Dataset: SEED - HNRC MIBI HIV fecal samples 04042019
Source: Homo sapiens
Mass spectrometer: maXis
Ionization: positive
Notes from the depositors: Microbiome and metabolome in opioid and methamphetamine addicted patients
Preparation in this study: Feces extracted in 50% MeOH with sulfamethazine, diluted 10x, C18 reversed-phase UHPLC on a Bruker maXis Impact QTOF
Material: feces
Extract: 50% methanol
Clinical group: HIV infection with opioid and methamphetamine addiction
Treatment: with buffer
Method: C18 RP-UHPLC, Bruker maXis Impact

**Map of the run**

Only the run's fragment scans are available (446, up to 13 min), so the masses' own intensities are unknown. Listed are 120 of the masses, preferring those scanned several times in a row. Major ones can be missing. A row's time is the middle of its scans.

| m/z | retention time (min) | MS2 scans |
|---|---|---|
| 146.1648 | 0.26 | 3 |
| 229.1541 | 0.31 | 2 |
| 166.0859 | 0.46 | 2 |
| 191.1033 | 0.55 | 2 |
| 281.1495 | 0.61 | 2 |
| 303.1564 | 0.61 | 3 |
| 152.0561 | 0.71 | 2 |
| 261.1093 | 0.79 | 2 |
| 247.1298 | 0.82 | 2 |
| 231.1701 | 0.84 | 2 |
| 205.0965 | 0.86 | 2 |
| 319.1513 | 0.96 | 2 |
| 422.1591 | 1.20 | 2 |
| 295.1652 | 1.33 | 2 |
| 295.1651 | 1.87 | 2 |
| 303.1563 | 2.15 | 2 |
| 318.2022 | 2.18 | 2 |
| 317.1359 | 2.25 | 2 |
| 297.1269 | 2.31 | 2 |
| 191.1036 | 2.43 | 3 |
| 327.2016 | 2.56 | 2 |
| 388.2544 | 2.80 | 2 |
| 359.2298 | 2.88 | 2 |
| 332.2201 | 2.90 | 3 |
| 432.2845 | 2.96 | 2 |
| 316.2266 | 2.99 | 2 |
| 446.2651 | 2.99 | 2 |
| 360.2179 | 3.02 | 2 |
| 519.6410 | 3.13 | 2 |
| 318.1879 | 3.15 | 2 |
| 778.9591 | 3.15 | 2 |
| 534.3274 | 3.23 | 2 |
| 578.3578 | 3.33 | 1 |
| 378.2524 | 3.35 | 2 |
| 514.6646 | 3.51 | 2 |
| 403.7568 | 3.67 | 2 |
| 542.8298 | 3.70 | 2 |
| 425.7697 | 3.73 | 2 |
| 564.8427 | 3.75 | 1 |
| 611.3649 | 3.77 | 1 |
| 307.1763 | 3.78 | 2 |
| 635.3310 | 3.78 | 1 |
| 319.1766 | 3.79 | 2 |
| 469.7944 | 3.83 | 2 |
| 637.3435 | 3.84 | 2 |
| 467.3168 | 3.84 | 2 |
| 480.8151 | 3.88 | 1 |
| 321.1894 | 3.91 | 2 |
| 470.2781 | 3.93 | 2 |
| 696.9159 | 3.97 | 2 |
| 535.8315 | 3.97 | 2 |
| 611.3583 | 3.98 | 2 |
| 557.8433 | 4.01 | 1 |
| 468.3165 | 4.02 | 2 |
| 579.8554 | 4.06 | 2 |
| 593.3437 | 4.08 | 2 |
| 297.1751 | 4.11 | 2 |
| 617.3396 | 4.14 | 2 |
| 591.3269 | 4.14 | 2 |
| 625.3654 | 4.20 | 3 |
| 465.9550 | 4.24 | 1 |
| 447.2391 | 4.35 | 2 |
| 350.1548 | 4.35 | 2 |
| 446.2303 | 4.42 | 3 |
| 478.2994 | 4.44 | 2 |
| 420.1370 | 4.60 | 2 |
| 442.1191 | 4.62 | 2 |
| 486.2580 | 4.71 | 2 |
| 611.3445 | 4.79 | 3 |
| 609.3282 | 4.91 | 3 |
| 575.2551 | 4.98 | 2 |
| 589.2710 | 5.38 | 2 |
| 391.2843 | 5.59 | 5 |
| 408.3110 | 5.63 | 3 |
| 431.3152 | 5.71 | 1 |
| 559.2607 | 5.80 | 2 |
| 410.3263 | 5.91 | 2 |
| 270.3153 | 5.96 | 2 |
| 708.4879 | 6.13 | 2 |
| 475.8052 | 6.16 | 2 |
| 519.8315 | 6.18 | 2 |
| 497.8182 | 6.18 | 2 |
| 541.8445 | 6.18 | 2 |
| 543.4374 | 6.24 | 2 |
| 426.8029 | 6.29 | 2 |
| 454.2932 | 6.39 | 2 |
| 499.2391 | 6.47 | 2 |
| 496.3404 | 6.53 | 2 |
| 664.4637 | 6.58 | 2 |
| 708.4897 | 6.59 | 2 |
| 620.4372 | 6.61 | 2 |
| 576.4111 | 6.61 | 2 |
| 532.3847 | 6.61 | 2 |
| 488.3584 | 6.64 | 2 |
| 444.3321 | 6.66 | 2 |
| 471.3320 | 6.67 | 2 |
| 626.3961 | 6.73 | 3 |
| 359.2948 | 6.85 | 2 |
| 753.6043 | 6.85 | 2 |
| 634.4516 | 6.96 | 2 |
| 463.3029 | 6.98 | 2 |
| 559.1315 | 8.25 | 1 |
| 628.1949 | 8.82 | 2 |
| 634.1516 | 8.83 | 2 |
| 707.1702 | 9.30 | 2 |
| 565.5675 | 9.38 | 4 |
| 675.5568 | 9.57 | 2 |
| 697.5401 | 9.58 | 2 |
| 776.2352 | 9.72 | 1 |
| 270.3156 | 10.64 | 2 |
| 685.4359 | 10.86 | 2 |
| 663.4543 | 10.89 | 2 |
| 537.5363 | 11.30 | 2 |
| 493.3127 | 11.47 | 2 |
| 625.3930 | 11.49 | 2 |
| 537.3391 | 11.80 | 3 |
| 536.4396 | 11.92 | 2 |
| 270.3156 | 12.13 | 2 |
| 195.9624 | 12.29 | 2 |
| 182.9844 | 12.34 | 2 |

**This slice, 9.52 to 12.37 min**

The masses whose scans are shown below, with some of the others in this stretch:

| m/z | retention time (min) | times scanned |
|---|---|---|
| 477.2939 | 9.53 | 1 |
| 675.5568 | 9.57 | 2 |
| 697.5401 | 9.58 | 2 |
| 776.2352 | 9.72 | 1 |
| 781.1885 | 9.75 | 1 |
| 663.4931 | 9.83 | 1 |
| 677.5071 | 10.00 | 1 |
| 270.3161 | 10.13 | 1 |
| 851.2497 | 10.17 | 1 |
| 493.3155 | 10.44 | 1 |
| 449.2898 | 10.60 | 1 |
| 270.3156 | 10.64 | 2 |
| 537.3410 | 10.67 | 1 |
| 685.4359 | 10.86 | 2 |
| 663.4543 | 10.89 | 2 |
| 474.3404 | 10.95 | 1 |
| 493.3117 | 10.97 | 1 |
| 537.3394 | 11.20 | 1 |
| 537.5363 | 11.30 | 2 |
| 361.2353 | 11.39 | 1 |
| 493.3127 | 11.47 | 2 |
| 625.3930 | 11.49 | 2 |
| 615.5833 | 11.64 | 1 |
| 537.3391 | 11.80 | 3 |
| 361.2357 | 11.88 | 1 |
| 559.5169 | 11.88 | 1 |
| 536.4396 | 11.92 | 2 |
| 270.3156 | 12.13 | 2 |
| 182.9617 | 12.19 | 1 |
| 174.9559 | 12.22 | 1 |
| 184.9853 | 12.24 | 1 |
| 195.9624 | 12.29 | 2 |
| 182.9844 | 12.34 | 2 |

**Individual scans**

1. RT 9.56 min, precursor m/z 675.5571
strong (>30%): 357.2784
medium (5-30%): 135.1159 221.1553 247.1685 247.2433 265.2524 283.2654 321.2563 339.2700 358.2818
Ion C42H75O6+, likely [M+H]+ of C42H74O6; structure open. A better scan would help confirm this.
Structure candidates for C42H74O6 [M+H]+, most likely first: CCCCCCC(O)CCCCCCCCCCC(=O)OC1CCC2(C)C(CCC3C2CC(O)C2(C)C(C(C)CCC(=O)O)CCC32)C1 (in silico) (6%) | CCCCCCC(O)CCCCCCCCCCC(=O)OC1CCC2(C)C(C1)CC(O)C1C2CCC2(C)C(C(C)CCC(=O)O)CCC12 (in silico) (4%) | none of these (90%)
Peak assignments: m/z 357.2784 C24H37O2+ | m/z 321.2563 C24H33+ | m/z 265.2524 C18H33O+ | m/z 247.1685 C16H23O2+ | m/z 135.1159 C10H15+

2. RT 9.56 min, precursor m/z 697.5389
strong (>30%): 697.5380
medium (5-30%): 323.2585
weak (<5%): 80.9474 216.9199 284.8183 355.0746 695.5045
Elutes with scan 1, and the two masses fit one molecule, C42H74O6, as [M+H]+ there and [M+Na]+ here. The ion is then C42H74NaO6+.

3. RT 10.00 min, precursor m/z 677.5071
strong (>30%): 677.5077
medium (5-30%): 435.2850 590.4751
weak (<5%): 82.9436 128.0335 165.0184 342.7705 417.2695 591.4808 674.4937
Best ion formula, uncertain: C37H70N2NaO7+.

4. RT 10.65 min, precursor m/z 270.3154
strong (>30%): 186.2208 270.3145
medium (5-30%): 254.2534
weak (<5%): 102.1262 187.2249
Ion formula C18H40N+; adduct and structure open. A better scan would help confirm this.
Peak assignments: m/z 270.3145 C18H40N+ precursor | m/z 186.2208 C12H28N+ loss of C6H12

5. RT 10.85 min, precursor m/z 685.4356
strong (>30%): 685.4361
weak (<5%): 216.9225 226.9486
Ion formula C42H63NaO4P+; adduct and structure open. This ion alone may not settle the call.

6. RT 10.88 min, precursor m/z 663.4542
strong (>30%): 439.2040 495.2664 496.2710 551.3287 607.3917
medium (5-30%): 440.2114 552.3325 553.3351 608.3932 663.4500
C42H63O4P, seen as [M+H]+. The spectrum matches Tris(2,4-di-tert-butylphenyl)phosphate, CC(C)(C)c1ccc(OP(=O)(Oc2ccc(C(C)(C)C)cc2C(C)(C)C)Oc2ccc(C(C)(C)C)cc2C(C)(C)C)c(C(C)(C)C)c1 (MSI level 2).
Peak assignments: m/z 663.4500 C42H64O4P+ precursor | m/z 551.3287 C34H48O4P+

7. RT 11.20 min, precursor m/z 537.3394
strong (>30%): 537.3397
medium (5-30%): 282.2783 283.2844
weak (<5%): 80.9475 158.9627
Best ion formula, uncertain: C28H50NaO8+. This ion alone may not settle the call.

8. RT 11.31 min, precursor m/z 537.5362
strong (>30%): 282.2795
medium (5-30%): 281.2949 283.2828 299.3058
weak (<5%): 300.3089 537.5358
Ion formula C34H69N2O2+; adduct and structure open. A better scan would help confirm this.

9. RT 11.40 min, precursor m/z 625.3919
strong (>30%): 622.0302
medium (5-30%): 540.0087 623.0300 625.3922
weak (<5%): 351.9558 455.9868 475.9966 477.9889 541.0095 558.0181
Best ion formula, uncertain: C32H58NaO10+. This ion alone may not settle the call. Some main peaks are unassigned, so the spectrum may be mixed.

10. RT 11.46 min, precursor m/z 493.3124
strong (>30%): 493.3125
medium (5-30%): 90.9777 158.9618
Best ion formula, uncertain: C26H46NaO7+. This ion alone may not settle the call.

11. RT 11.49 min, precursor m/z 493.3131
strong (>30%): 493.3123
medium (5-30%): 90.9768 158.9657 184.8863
Ion formula C26H46NaO7+; adduct and structure open. This ion alone may not settle the call.

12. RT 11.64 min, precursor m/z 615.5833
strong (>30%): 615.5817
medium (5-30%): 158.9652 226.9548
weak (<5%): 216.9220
Reads as inorganic or metal-containing ion.

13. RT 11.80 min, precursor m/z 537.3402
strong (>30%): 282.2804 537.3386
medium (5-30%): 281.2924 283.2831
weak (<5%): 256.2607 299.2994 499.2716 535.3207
Best ion formula, uncertain: C28H50NaO8+. This ion alone may not settle the call.

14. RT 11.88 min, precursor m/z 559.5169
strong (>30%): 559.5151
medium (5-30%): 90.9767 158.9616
Reads as inorganic or metal-containing ion. A better scan would help confirm this.

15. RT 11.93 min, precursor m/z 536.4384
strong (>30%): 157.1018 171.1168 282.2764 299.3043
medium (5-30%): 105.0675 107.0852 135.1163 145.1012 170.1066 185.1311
Fragments with one fitting formula: 171.1168 C13H15+, 145.1012 C11H13+, 135.1163 C10H15+, 107.0852 C8H11+.

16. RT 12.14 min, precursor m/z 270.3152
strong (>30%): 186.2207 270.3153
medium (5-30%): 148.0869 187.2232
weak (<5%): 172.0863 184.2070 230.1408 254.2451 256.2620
Ion formula C18H40N+; adduct and structure open. A better scan would help confirm this.
Peak assignments: m/z 270.3153 C18H40N+ precursor | m/z 186.2207 C12H28N+ loss of C6H12

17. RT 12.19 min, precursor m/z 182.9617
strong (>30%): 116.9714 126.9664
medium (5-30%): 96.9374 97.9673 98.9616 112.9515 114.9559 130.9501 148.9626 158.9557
Reads as inorganic or metal-containing ion.

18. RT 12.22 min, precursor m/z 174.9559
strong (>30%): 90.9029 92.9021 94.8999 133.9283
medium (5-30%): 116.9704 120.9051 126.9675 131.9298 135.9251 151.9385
Reads as inorganic or metal-containing ion.

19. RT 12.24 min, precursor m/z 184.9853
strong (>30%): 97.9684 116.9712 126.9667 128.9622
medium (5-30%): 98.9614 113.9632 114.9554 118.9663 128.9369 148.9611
Reads as inorganic or metal-containing ion.

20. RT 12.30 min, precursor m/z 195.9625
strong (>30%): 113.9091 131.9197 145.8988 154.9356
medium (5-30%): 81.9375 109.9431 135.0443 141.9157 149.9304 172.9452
Reads as inorganic or metal-containing ion.

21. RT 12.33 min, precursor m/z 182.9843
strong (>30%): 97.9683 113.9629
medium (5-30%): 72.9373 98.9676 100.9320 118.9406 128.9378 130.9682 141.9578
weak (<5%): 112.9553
Reads as inorganic or metal-containing ion.

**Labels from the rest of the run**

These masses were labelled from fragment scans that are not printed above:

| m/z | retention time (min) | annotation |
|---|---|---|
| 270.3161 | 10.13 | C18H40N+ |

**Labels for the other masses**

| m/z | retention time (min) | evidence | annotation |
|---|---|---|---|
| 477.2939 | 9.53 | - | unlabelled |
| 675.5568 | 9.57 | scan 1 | probably C42H74O6 [M+H]+ |
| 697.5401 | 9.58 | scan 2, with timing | probably [M+Na]+ of the molecule that gives 675.5568 (C42H74O6) |
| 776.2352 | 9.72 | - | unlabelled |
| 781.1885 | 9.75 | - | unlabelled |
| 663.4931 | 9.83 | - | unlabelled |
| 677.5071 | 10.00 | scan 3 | tentatively C37H70N2NaO7+ |
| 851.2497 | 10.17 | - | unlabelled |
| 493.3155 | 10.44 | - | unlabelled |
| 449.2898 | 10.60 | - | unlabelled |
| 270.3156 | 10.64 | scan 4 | probably C18H40N+ |
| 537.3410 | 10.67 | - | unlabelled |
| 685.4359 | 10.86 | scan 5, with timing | probably [M+Na]+ of the molecule that gives 663.4543 (putatively Tris(2,4-di-tert-butylphenyl)phosphate), usually a lab contaminant |
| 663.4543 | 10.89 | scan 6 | putatively Tris(2,4-di-tert-butylphenyl)phosphate, C42H63O4P [M+H]+, usually a lab contaminant |
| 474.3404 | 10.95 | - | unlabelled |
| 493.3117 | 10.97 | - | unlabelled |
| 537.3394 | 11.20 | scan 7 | tentatively C28H50NaO8+ |
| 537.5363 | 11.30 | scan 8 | probably C34H69N2O2+ |
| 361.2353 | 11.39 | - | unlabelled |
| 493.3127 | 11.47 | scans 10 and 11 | tentatively C26H46NaO7+ |
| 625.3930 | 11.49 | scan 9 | tentatively C32H58NaO10+ (the spectrum may be mixed) |
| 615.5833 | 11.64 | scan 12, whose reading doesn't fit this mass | unlabelled |
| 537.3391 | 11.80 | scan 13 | tentatively C28H50NaO8+ |
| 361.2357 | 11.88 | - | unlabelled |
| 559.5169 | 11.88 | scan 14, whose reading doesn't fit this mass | unlabelled |
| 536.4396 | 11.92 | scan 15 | unlabelled |
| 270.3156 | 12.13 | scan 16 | probably C18H40N+ |
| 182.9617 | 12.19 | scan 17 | probably an inorganic or metal-containing ion |
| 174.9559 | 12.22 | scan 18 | probably an inorganic or metal-containing ion |
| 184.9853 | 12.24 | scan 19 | probably an inorganic or metal-containing ion |
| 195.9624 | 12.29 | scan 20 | probably an inorganic or metal-containing ion |
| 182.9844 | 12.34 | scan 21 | probably an inorganic or metal-containing ion |

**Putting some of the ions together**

- At 9.57 min, 2 masses probably come from one molecule, C42H74O6: 675.5568 [M+H]+ and 697.5401 [M+Na]+.
- At 10.89 min, 2 masses probably come from one molecule, putatively Tris(2,4-di-tert-butylphenyl)phosphate (C42H63O4P), usually a lab contaminant: 663.4543 [M+H]+ and 685.4359 [M+Na]+.